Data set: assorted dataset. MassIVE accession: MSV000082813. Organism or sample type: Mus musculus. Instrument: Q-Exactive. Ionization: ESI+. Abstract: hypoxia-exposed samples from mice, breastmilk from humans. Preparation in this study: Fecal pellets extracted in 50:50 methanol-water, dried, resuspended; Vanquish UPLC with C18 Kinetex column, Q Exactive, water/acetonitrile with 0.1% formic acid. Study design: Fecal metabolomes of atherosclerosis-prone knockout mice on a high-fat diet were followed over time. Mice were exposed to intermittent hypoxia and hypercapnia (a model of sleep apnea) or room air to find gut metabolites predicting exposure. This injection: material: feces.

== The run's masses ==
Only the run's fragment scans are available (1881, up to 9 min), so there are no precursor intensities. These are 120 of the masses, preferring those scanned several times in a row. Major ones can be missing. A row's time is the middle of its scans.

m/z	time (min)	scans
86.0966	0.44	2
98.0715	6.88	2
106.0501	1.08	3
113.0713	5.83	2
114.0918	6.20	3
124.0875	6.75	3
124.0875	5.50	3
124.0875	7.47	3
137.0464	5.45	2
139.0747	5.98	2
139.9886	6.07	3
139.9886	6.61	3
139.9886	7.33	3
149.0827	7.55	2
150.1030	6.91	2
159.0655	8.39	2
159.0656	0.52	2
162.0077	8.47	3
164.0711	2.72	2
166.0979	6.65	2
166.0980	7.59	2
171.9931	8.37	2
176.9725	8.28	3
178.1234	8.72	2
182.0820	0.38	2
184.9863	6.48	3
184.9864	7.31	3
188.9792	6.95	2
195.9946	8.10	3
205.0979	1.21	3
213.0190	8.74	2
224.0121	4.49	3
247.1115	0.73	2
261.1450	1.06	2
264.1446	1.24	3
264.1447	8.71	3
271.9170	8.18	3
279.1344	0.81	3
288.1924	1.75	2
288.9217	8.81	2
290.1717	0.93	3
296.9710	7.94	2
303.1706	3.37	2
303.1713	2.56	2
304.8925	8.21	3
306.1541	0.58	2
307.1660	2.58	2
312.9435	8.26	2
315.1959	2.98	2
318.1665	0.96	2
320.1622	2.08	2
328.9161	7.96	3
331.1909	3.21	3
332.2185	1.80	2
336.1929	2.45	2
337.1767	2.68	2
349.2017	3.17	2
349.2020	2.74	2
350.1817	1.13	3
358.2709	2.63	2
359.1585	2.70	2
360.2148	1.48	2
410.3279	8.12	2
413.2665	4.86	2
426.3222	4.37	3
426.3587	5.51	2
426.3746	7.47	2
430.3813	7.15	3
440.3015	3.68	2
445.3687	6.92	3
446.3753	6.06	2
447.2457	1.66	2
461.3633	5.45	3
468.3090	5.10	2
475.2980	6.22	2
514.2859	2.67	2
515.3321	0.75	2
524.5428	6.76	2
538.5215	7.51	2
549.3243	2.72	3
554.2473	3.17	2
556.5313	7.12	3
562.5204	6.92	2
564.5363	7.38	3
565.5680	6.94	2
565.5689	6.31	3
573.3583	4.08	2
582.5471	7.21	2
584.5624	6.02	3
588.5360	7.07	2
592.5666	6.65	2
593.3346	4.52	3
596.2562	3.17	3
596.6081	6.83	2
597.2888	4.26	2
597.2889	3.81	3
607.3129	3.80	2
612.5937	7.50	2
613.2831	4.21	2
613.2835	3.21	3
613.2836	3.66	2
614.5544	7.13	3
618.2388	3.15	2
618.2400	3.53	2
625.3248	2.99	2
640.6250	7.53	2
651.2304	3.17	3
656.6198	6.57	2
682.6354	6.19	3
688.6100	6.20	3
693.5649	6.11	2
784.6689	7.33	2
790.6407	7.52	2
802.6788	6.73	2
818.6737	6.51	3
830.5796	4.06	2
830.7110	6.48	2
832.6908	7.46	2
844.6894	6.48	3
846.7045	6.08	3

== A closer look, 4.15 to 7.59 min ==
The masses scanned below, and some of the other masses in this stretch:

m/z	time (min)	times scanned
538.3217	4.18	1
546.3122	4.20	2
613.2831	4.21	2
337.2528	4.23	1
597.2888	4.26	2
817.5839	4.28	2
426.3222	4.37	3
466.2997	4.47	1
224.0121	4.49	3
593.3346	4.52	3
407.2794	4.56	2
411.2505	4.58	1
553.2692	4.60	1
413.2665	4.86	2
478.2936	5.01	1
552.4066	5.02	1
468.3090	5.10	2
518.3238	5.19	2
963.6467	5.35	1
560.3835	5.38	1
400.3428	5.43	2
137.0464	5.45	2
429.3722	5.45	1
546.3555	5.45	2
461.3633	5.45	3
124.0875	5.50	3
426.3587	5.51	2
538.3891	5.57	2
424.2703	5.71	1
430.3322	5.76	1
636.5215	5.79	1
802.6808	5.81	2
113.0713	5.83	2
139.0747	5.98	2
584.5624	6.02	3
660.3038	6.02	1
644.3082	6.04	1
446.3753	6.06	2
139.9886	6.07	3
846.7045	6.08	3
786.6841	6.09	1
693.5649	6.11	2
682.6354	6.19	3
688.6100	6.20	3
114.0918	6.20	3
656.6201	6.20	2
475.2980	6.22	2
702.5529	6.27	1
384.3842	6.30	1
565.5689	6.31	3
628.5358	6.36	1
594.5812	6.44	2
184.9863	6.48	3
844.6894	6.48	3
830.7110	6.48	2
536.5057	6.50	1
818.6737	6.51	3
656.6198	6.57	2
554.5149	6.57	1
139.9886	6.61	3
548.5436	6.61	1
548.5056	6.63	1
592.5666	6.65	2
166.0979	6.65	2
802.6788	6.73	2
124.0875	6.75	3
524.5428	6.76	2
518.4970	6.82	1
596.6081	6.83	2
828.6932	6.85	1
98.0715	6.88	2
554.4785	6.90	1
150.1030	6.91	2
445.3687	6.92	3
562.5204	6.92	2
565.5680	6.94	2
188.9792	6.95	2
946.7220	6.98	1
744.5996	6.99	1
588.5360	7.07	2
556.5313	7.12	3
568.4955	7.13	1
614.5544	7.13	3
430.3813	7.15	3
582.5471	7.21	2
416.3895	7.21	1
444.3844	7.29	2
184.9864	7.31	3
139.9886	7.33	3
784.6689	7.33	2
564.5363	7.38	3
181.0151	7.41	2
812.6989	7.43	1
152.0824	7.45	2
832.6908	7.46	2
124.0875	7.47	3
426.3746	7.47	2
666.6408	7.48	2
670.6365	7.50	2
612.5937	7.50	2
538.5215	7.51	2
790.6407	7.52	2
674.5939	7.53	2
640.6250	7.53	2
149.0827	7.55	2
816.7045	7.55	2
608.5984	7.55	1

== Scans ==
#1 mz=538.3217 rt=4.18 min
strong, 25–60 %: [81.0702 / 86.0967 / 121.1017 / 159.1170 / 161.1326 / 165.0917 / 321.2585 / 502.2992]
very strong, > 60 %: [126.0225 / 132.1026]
[M+H-2H2O]+ of C29H51NO8S; a weak lead is CC(CCC(O)C(C)C(=O)NCCS(=O)(=O)O)C1CCC2C3C(O)CC4CC(O)CCC4(C)C3CC(O)C12C or something close to it. Confidence 0.59. Likely class: Steroids and steroid derivatives. This scan alone may not settle the call.
Peak assignments:
- 81.0702: C6H9+
- 86.0967: C5H12N+
- 121.1017: C9H13+
- 126.0225: C2H8NO3S+
- 132.1026: C6H14NO2+
- 159.1170: C12H15+
- 161.1326: C12H17+
- 165.0917: C10H13O2+
- 321.2585: C24H33+
- 502.2992: C29H44NO4S+ (2 H2O lost)

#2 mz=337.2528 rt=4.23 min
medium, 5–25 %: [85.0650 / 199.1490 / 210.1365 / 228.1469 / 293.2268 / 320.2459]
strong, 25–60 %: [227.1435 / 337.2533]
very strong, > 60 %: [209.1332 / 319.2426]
Tentative composition C24H33O+. Confidence 0.84.
Peak assignments:
- 85.0650: C5H9O+
- 199.1490: C15H19+
- 209.1332: C16H17+
- 227.1435: C16H19O+
- 293.2268: C22H29+ (C2H4O lost)
- 319.2426: C24H31+ (H2O lost)
- 337.2533: C24H33O+ (precursor)

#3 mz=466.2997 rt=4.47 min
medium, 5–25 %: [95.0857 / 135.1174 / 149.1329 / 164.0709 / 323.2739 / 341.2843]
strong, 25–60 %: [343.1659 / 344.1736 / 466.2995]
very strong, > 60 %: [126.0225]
[M+H-H2O]+ of C26H45NO5S: Taurolithocholic acid, CC(CCC(=O)NCCS(=O)(=O)O)C1CCC2C3CCC4CC(O)CCC4(C)C3CCC12C, or an isomer much like it. Confidence 1.00. Likely class: Steroids and steroid derivatives.
Peak assignments:
- 95.0857: C7H11+
- 126.0225: C2H8NO3S+
- 135.1174: C10H15+
- 149.1329: C11H17+
- 164.0709: C9H10NO2+
- 323.2739: C24H35+
- 341.2843: C24H37O+
- 466.2995: C26H44NO4S+ (precursor)
Chance of each structure for C26H45NO5S [M+H-H2O]+:
- 0.10 Taurolithocholic acid, CC(CCC(=O)NCCS(=O)(=O)O)C1CCC2C3CCC4CC(O)CCC4(C)C3CCC12C
- 0.04 CC(CCC(=O)NCCS(=O)(=O)O)C1CCC2C3CCC4CC(O)CCC4(C)C3CC(C)C12
- 0.86 other

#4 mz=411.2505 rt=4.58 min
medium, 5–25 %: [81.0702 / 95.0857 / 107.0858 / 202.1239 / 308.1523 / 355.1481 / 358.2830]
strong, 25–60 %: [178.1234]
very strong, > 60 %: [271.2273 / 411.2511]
Ion formula C24H36NaO4+; adduct and structure open. Confidence 0.90. Likely class: Steroids and steroid derivatives. This ion alone may not settle the call.
Peak assignments:
- 81.0702: C6H9+
- 95.0857: C7H11+
- 107.0858: C8H11+
- 271.2273: C16H31O3+
- 411.2511: C24H36NaO4+ (precursor)

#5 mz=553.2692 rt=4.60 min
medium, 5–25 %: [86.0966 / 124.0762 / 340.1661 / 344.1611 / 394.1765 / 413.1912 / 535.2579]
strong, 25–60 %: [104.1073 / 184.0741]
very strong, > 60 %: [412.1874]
Formula C27H33FN8O4 ([M+H]+), rings plus double bonds: 15. No structure assigned.
Peak assignments:
- 86.0966: C5H12N+
- 104.1073: C5H14NO+
- 124.0762: C7H10NO+
- 340.1661: C19H22N3O3+
- 344.1611: C18H22N3O4+
- 394.1765: C22H24N3O4+
- 412.1874: C20H24N6O4+•
- 535.2579: C27H32FN8O3+ (H2O lost)

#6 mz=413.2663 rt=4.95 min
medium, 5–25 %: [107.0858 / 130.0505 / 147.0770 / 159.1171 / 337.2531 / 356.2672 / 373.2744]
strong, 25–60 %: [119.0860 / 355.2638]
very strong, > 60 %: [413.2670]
Ion formula C24H38NaO4+; adduct and structure open. Confidence 1.00. Likely class: Steroids and steroid derivatives.
Peak assignments:
- 107.0858: C8H11+
- 119.0860: C9H11+
- 159.1171: C12H15+
- 337.2531: C24H33O+
- 355.2638: C24H35O2+
- 373.2744: C24H37O3+ (HNaO lost)
- 413.2670: C24H38NaO4+ (precursor)

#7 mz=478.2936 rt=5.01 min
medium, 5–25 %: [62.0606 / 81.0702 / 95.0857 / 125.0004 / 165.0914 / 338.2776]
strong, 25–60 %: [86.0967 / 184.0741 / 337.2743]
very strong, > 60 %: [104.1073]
Ion formula C23H45NO7P+; adduct and structure open. Confidence 1.00.
Peak assignments:
- 62.0606: C2H8NO+
- 81.0702: C6H9+
- 86.0967: C5H12N+
- 95.0857: C7H11+
- 104.1073: C5H14NO+
- 125.0004: C2H6O4P+
- 165.0914: C10H13O2+
- 184.0741: C5H15NO4P+
- 337.2743: C21H37O3+

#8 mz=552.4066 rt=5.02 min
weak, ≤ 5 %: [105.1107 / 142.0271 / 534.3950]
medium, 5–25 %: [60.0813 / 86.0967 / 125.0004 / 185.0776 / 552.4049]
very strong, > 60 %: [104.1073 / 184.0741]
C28H59NO7P+; most likely C28H58NO7P as [M+H]+. No structure assigned. Confidence 0.98. Likely class: Glycerophospholipids.
Peak assignments:
- 60.0813: C3H10N+
- 86.0967: C5H12N+
- 104.1073: C5H14NO+
- 125.0004: C2H6O4P+
- 184.0741: C5H15NO4P+
- 534.3950: C28H57NO6P+ (H2O lost)
- 552.4049: C28H59NO7P+ (precursor)

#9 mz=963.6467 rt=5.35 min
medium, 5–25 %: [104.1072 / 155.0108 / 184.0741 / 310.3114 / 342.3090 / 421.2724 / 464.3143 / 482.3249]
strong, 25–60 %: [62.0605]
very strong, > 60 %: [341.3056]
Ion formula C46H97N2O14P2+; adduct and structure open. Confidence 0.96. Likely class: Glycerophospholipids.
Peak assignments:
- 62.0605: C2H8NO+
- 104.1072: C5H14NO+
- 155.0108: C3H8O5P+
- 184.0741: C5H15NO4P+
- 310.3114: C20H40NO+
- 341.3056: C21H41O3+
- 464.3143: C23H47NO6P+
- 482.3249: C23H49NO7P+

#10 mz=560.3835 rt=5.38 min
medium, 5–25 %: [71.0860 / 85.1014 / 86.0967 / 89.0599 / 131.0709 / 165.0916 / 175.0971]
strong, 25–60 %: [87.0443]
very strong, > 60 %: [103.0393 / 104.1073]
Ion formula C29H54NO9+; adduct and structure open. Confidence 0.99.
Peak assignments:
- 71.0860: C5H11+
- 85.1014: C6H13+
- 87.0443: C4H7O2+
- 89.0599: C4H9O2+
- 103.0393: C4H7O3+
- 131.0709: C6H11O3+
- 165.0916: C10H13O2+
- 175.0971: C8H15O4+

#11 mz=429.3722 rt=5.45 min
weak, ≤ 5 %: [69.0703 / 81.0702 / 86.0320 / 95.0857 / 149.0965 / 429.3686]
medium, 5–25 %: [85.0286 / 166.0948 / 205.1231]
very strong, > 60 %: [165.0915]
C29H49O2+; most likely C29H48O2 as [M+H]+. No structure assigned. Confidence 0.82.
Peak assignments:
- 85.0286: C4H5O2+
- 165.0915: C10H13O2+
- 205.1231: C13H17O2+
Chance of each structure for C29H48O2 [M+H]+:
- 0.19 Cc1c(C)c2c(c(C)c1O)CCC(C)(C=CCC(C)CCCC(C)CCCC(C)C)O2
- 0.05 Cc1c(C)c2c(c(C)c1O)CCC(C)(CCCC(C)CCCC(C)CCC1CC1C)O2
- 0.04 C=C(C)C(CCC(C)CCCC(C)C)CCC1(C)CCc2c(C)c(O)c(C)c(C)c2O1
- 0.03 CCCCCCCCCCCCCC=CCC1(C)CCc2c(C)c(O)c(C)c(C)c2O1
- 0.69 other

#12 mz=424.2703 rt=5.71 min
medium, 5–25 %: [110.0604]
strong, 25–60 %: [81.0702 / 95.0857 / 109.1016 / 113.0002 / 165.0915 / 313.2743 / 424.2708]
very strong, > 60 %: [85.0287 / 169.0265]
acylcarnitine; CAR 16:4;O2; C23H37NO6; [M+H]+. The places of the oxygens and of any double bond are not determined.
Peak assignments:
- 81.0702: C6H9+
- 85.0287: C4H5O2+
- 95.0857: C7H11+
- 109.1016: C8H13+
- 110.0604: C6H8NO+
- 165.0915: C10H13O2+
- 424.2708: C23H38NO6+ (precursor)

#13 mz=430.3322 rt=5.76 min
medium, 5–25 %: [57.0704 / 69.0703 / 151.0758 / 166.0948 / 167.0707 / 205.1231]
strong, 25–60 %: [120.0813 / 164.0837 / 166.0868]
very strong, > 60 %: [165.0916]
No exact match. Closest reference: FA 18:1 amide of tyrosine ([M+H]+ 446.3265), shifted by -15.9949 (-O). Likely C27H43NO3, observed as [M+H]+. The formula is firmer than the structure.
Peak assignments:
- 57.0704: C4H9+
- 69.0703: C5H9+
- 120.0813: C8H10N+
- 151.0758: C9H11O2+
- 165.0916: C10H13O2+
- 166.0868: C9H12NO2+
- 167.0707: C9H11O3+
- 205.1231: C13H17O2+

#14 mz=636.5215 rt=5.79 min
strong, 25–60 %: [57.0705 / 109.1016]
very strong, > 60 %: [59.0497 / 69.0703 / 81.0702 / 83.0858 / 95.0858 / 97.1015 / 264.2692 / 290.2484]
Tentative composition C38H70NO6+. This ion alone may not settle the call. Confidence 0.54.
Peak assignments:
- 57.0705: C4H9+
- 59.0497: C3H7O+
- 69.0703: C5H9+
- 81.0702: C6H9+
- 83.0858: C6H11+
- 95.0858: C7H11+
- 97.1015: C7H13+
- 109.1016: C8H13+
- 264.2692: C18H34N+
- 290.2484: C19H32NO+

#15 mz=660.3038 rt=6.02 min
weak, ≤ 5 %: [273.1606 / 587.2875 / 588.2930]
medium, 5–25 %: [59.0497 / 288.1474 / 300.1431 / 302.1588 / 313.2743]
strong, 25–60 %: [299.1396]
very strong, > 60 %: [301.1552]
C35H42N5O8+; most likely C35H41N5O8 as [M+H]+. No structure assigned. Confidence 0.76.
Peak assignments:
- 59.0497: C3H7O+
- 273.1606: C16H21N2O2+
- 288.1474: C14H18N5O2+
- 299.1396: C17H19N2O3+
- 301.1552: C17H21N2O3+
- 587.2875: C33H39N4O6+ (C2H3NO2 lost)

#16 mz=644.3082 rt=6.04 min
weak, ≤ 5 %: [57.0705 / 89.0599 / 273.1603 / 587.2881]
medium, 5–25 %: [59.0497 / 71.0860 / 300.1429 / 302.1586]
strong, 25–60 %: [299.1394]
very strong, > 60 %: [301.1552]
Low-mass fragments fit 71.0860 C5H11+, 59.0497 C3H7O+.

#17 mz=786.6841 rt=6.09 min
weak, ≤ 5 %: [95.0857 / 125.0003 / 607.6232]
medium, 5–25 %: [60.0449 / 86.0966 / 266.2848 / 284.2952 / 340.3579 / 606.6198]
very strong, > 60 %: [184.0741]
Low-mass fragments fit 86.0966 C5H12N+, 60.0449 C2H6NO+.

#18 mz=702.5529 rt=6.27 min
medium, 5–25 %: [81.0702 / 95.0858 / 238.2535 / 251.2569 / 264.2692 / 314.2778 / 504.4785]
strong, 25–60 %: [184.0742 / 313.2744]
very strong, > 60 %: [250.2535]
[M+H]+ of HexCer 33:1;O3, C39H75NO9. Confidence 0.92.
Peak assignments:
- 81.0702: C6H9+
- 95.0858: C7H11+
- 238.2535: C16H32N+
- 250.2535: C17H32N+
- 264.2692: C18H34N+
- 313.2744: C19H37O3+
- 504.4785: C33H62NO2+

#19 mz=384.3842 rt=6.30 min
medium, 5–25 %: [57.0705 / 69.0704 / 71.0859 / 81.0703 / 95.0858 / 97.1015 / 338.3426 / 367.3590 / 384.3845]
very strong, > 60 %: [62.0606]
Fragments are those of a N-acylethanolamine. Mass fits NAE 22:0, C24H49NO2, as [M+H]+. Branching and the place of the chain on the backbone are not determined.
Peak assignments:
- 57.0705: C4H9+
- 62.0606: C2H8NO+
- 69.0704: C5H9+
- 71.0859: C5H11+
- 81.0703: C6H9+
- 95.0858: C7H11+
- 97.1015: C7H13+
- 338.3426: C22H44NO+ (C2H6O lost)
- 367.3590: C24H47O2+ (NH3 lost)
- 384.3845: C24H50NO2+ (precursor)

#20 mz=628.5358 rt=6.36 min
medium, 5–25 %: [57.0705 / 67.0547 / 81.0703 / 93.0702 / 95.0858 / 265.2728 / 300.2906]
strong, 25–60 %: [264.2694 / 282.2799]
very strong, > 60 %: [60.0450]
Tentative formulas, best first: C37H74NO4S+ 0.10. Low-mass fragments fit 95.0858 C7H11+, 93.0702 C7H9+, 81.0703 C6H9+, 67.0547 C5H7+, 60.0450 C2H6NO+, 57.0705 C4H9+.

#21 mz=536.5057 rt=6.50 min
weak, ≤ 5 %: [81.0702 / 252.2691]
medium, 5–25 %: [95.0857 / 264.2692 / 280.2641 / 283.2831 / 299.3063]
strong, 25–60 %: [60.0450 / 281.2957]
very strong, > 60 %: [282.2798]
Ion formula C34H66NO3+; adduct and structure open. Confidence 0.99.
Peak assignments:
- 60.0450: C2H6NO+
- 81.0702: C6H9+
- 95.0857: C7H11+
- 252.2691: C17H34N+
- 264.2692: C18H34N+
- 280.2641: C18H34NO+
- 282.2798: C18H36NO+

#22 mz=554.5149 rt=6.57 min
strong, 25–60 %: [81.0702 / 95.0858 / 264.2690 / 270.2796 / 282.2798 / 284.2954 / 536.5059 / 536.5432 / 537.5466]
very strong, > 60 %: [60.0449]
A weak lead: Cer 34:1;O3, C34H67NO4, [M+H]+. Confidence 0.58.
Peak assignments:
- 60.0449: C2H6NO+
- 81.0702: C6H9+
- 95.0858: C7H11+
- 264.2690: C18H34N+
- 270.2796: C17H36NO+
- 282.2798: C18H36NO+
- 284.2954: C18H38NO+
- 536.5059: C34H66NO3+ (H2O lost)

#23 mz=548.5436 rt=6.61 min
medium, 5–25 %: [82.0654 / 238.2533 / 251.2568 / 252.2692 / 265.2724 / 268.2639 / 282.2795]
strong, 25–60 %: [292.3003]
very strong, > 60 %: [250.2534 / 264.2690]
Ion formula C36H70NO2+; adduct and structure open. Confidence 1.00.
Peak assignments:
- 82.0654: C5H8N+
- 238.2533: C16H32N+
- 250.2534: C17H32N+
- 252.2692: C17H34N+
- 264.2690: C18H34N+
- 268.2639: C17H34NO+
- 282.2795: C18H36NO+
- 292.3003: C20H38N+

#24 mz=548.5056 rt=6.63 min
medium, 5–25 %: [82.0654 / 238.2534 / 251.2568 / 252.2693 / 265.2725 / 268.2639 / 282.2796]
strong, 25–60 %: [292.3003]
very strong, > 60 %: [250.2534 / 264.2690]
Level 3: Cer 35:3;O2 | C35H65NO3 | [M+H]+.
Peak assignments:
- 82.0654: C5H8N+
- 238.2534: C16H32N+
- 250.2534: C17H32N+
- 252.2693: C17H34N+
- 264.2690: C18H34N+
- 268.2639: C17H34NO+
- 282.2796: C18H36NO+
- 292.3003: C20H38N+

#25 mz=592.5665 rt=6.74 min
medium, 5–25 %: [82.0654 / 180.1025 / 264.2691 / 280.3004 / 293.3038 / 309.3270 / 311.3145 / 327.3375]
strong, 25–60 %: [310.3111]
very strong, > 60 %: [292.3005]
Tentative: Cer 20:1;O2/18:1 (C38H73NO3, [M+H]+). Double-bond positions are not determined.
Peak assignments:
- 264.2691: C18H34N+
- 280.3004: C19H38N+
- 292.3005: C20H38N+
- 310.3111: C20H40NO+

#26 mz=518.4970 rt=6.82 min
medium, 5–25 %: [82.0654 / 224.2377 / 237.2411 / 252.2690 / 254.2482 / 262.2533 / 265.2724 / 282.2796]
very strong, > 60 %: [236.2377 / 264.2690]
C34H64NO2+; most likely C34H65NO3 as [M+H-H2O]+. No structure assigned. Confidence 0.97. Likely class: Sphingolipids.
Peak assignments:
- 82.0654: C5H8N+
- 224.2377: C15H30N+
- 236.2377: C16H30N+
- 252.2690: C17H34N+
- 254.2482: C16H32NO+
- 262.2533: C18H32N+
- 264.2690: C18H34N+
- 282.2796: C18H36NO+

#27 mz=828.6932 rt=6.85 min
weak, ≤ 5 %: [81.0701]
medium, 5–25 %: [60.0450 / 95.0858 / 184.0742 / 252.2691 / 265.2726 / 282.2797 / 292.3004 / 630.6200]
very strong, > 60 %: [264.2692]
[M+H]+ of HexCer 42:1;O3, C48H93NO9. Confidence 0.92.
Peak assignments:
- 60.0450: C2H6NO+
- 81.0701: C6H9+
- 95.0858: C7H11+
- 252.2691: C17H34N+
- 264.2692: C18H34N+
- 282.2797: C18H36NO+
- 292.3004: C20H38N+
- 630.6200: C42H80NO2+

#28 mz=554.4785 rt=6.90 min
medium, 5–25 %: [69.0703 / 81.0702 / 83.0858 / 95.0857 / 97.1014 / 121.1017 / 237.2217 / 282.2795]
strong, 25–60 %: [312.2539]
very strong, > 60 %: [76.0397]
Ion formula C33H64NO5+; adduct and structure open. Confidence 1.00. Likely class: Carboxylic acids and derivatives.
Peak assignments:
- 69.0703: C5H9+
- 76.0397: C2H6NO2+
- 81.0702: C6H9+
- 83.0858: C6H11+
- 95.0857: C7H11+
- 97.1014: C7H13+
- 121.1017: C9H13+
- 237.2217: C16H29O+
- 282.2795: C18H36NO+
- 312.2539: C18H34NO3+

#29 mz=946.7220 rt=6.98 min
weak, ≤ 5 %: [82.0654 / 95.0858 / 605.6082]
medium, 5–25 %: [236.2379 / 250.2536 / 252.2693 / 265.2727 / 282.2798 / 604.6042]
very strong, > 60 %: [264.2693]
C52H100NO13+; most likely C52H99NO13 as [M+H]+. No structure assigned. Confidence 0.98. Likely class: Sphingolipids.
Peak assignments:
- 236.2379: C16H30N+
- 250.2536: C17H32N+
- 252.2693: C17H34N+
- 264.2693: C18H34N+
- 282.2798: C18H36NO+
- 604.6042: C40H78NO2+

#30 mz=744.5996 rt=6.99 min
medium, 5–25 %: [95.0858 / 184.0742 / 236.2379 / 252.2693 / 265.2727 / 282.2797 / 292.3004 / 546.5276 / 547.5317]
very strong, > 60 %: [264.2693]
C42H82NO9+; most likely C42H81NO9 as [M+H]+. No structure assigned. Confidence 0.97.
Peak assignments:
- 95.0858: C7H11+
- 236.2379: C16H30N+
- 252.2693: C17H34N+
- 264.2693: C18H34N+
- 282.2797: C18H36NO+
- 292.3004: C20H38N+
- 546.5276: C36H68NO2+

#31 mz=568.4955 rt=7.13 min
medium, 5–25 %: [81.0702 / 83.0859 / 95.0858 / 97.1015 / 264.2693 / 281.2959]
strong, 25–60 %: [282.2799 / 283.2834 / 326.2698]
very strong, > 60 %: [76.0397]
C34H66NO5+; most likely C34H65NO5 as [M+H]+. No structure assigned. Confidence 0.93. Likely class: Carboxylic acids and derivatives.
Peak assignments:
- 76.0397: C2H6NO2+
- 81.0702: C6H9+
- 83.0859: C6H11+
- 95.0858: C7H11+
- 97.1015: C7H13+
- 264.2693: C18H34N+
- 282.2799: C18H36NO+
- 326.2698: C19H36NO3+
Chance of each structure for C34H65NO5 [M+H]+:
- 0.48 CC(C)CCCCCCCCCCCC(=O)OC(CCCCCCCCCCCC(C)C)CC(=O)NCC(=O)O
- 0.52 other

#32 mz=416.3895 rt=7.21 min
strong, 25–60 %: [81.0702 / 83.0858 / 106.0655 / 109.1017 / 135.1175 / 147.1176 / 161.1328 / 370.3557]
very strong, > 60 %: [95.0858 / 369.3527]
C28H50NO+; most likely C28H49NO as [M+H]+. No structure assigned. Confidence 0.92.
Peak assignments:
- 81.0702: C6H9+
- 83.0858: C6H11+
- 95.0858: C7H11+
- 106.0655: C7H8N+
- 109.1017: C8H13+
- 135.1175: C10H15+
- 147.1176: C11H15+
- 161.1328: C12H17+
- 369.3527: C27H45+ (CH5NO lost)
Chance of each structure for C28H49NO [M+H]+:
- 0.05 CC(C)CCCC(C)C1CCC2C3C(CN)C=C4CC(O)CCC4(C)C3CCC12C
- 0.04 CONC1CCC2(C)C(=CCC3C2CCC2(C)C(C(C)CCCC(C)C)CCC32)C1 (in silico)
- 0.03 CC(C)CCCC(C)C1CCC2C3CC=C4CC(O)CCC4(CCN)C3CCC12C
- 0.03 CC(C)CCCC(C)C1CCC2C3CC=C4CC(NCO)CCC4(C)C3CCC12C (in silico)
- 0.03 CC(C)CCCC(C)C1CCC2C3CC=C4CC(OCN)CCC4(C)C3CCC12C (in silico)
- 0.82 other

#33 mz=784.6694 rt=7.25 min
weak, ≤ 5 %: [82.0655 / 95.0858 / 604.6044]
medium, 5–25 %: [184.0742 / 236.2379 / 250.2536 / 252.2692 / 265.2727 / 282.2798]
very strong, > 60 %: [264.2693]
The fragments point to hexosylceramide: HexCer 18:1;O2/22:0, C46H89NO8, [M+H]+.
Peak assignments:
- 236.2379: C16H30N+
- 250.2536: C17H32N+
- 252.2692: C17H34N+
- 264.2693: C18H34N+
- 282.2798: C18H36NO+

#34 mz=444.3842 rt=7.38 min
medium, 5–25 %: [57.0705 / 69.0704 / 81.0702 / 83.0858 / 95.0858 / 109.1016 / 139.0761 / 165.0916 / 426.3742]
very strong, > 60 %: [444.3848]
C29H50NO2+; most likely C29H49NO2 as [M+H]+. No structure assigned. Confidence 0.72.
Peak assignments:
- 57.0705: C4H9+
- 69.0704: C5H9+
- 81.0702: C6H9+
- 83.0858: C6H11+
- 95.0858: C7H11+
- 109.1016: C8H13+
- 139.0761: C8H11O2+
- 165.0916: C10H13O2+
- 426.3742: C29H48NO+ (H2O lost)
- 444.3848: C29H50NO2+ (precursor)

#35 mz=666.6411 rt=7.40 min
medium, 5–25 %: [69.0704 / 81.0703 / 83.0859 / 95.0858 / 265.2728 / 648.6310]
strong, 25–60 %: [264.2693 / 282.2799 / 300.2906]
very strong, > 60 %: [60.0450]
C42H84NO4+; most likely C42H83NO4 as [M+H]+. No structure assigned. Confidence 0.98.
Peak assignments:
- 60.0450: C2H6NO+
- 69.0704: C5H9+
- 81.0703: C6H9+
- 83.0859: C6H11+
- 95.0858: C7H11+
- 264.2693: C18H34N+
- 282.2799: C18H36NO+
- 300.2906: C18H38NO2+
- 648.6310: C42H82NO3+ (H2O lost)

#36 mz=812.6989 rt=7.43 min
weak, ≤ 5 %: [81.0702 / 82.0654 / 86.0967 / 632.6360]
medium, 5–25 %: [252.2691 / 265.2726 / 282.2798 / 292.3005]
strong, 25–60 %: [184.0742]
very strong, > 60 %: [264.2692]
Fragments are those of a hexosylceramide. Mass fits HexCer 18:1;O2/24:0, C48H93NO8, as [M+H]+. Double-bond positions are not determined.
Peak assignments:
- 252.2691: C17H34N+
- 264.2692: C18H34N+
- 282.2798: C18H36NO+
- 292.3005: C20H38N+

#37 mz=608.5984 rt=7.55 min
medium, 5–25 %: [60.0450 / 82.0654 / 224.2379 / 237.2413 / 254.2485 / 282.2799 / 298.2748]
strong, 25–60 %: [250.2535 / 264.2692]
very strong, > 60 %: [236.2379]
Lipid: Cer 39:1;O2 (C39H77NO3, [M+H]+).
Peak assignments:
- 60.0450: C2H6NO+
- 82.0654: C5H8N+
- 224.2379: C15H30N+
- 236.2379: C16H30N+
- 250.2535: C17H32N+
- 254.2485: C16H32NO+
- 264.2692: C18H34N+
- 282.2799: C18H36NO+
- 298.2748: C18H36NO2+

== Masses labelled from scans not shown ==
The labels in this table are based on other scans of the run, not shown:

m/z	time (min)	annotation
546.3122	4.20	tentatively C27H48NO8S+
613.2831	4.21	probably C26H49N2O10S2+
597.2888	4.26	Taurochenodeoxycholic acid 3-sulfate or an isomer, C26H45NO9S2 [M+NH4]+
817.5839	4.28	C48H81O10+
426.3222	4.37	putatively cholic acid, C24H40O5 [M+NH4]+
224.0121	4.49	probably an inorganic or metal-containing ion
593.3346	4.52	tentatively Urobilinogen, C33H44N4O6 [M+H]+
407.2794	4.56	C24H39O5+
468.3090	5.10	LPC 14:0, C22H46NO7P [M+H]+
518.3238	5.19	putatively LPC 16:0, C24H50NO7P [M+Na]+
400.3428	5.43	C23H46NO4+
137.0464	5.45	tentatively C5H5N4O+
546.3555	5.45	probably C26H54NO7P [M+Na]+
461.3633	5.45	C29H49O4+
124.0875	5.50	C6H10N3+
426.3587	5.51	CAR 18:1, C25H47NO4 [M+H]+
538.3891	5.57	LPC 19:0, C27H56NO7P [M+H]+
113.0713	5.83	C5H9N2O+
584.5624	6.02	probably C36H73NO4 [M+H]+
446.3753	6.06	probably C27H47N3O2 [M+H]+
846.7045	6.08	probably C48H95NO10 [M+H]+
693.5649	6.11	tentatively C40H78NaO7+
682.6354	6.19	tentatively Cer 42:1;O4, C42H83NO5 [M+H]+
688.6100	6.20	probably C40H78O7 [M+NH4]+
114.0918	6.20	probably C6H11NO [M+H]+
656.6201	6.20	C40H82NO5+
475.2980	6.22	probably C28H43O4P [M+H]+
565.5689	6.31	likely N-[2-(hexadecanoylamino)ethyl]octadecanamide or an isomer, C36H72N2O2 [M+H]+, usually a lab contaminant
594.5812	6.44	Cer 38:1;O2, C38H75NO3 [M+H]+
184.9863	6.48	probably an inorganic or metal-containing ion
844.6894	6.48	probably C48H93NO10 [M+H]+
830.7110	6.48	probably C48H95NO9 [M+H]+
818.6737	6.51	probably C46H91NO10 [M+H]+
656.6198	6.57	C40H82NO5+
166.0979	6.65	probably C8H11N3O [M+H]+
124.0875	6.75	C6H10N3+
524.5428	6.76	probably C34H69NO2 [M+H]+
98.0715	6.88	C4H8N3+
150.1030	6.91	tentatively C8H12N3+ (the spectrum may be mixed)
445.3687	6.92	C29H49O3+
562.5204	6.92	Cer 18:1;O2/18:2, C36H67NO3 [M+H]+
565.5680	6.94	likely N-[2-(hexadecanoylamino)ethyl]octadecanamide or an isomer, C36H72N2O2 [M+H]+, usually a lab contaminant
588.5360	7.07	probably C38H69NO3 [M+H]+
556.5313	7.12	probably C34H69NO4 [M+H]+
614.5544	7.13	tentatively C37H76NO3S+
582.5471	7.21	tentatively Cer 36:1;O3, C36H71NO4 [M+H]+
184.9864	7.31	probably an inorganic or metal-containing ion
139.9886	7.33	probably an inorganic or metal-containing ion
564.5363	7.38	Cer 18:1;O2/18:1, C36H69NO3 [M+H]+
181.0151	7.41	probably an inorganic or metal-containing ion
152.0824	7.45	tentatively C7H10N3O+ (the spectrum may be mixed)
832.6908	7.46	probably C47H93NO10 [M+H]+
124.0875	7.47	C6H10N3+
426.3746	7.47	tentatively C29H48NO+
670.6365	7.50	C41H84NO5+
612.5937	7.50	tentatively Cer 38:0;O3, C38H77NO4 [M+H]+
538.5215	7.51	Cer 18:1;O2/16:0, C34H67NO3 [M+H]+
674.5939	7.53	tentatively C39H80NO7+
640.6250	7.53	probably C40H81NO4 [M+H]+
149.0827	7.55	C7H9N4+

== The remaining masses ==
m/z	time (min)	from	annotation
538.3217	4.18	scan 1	tentatively CC(CCC(O)C(C)C(=O)NCCS(=O)(=O)O)C1CCC2C3C(O)CC4CC(O)CCC4(C)C3CC(O)C12C or an isomer, C29H51NO8S [M+H-2H2O]+
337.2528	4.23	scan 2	tentatively C24H33O+
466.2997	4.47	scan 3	Taurolithocholic acid or an isomer, C26H45NO5S [M+H-H2O]+
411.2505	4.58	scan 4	probably C24H36NaO4+
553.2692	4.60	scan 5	probably C27H33FN8O4 [M+H]+
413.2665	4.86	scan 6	C24H38NaO4+
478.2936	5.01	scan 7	C23H45NO7P+
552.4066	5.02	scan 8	probably C28H58NO7P [M+H]+
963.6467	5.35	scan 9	C46H97N2O14P2+
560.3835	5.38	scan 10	C29H54NO9+
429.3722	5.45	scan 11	probably C29H48O2 [M+H]+
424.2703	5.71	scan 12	CAR 16:4;O2, C23H37NO6 [M+H]+
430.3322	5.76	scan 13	probably C27H43NO3 [M+H]+
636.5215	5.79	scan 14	tentatively C38H70NO6+
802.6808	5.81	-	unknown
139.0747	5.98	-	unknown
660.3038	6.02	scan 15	probably C35H41N5O8 [M+H]+
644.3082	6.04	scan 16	unknown
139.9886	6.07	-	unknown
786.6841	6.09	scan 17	unknown
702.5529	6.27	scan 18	HexCer 33:1;O3, C39H75NO9 [M+H]+
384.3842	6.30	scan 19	NAE 22:0, C24H49NO2 [M+H]+
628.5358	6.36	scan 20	unknown
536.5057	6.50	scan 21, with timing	probably [M+H-H2O]+ of the molecule that gives 554.5149 (tentatively Cer 34:1;O3)
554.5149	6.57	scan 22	tentatively Cer 34:1;O3, C34H67NO4 [M+H]+
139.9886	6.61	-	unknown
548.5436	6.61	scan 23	C36H70NO2+
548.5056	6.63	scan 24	Cer 35:3;O2, C35H65NO3 [M+H]+
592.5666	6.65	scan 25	tentatively Cer 20:1;O2/18:1 or an isomer, C38H73NO3 [M+H]+
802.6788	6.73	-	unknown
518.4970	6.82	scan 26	probably C34H65NO3 [M+H-H2O]+
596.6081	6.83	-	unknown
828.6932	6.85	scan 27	HexCer 42:1;O3, C48H93NO9 [M+H]+
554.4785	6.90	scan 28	C33H64NO5+
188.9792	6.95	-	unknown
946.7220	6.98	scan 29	probably C52H99NO13 [M+H]+
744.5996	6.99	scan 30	probably C42H81NO9 [M+H]+
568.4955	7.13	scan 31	probably C34H65NO5 [M+H]+
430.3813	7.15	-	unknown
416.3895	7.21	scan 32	probably C28H49NO [M+H]+
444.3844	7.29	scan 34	probably C29H49NO2 [M+H]+
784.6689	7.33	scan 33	HexCer 18:1;O2/22:0, C46H89NO8 [M+H]+
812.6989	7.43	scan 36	HexCer 18:1;O2/24:0, C48H93NO8 [M+H]+
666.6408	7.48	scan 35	probably C42H83NO4 [M+H]+
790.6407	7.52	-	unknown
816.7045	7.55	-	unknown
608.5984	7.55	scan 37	Cer 39:1;O2, C39H77NO3 [M+H]+

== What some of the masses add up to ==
- At 6.57 min, 2 masses probably come from one molecule, tentatively Cer 34:1;O3 (C34H67NO4): 554.5149 [M+H]+ and 536.5057 [M+H-H2O]+.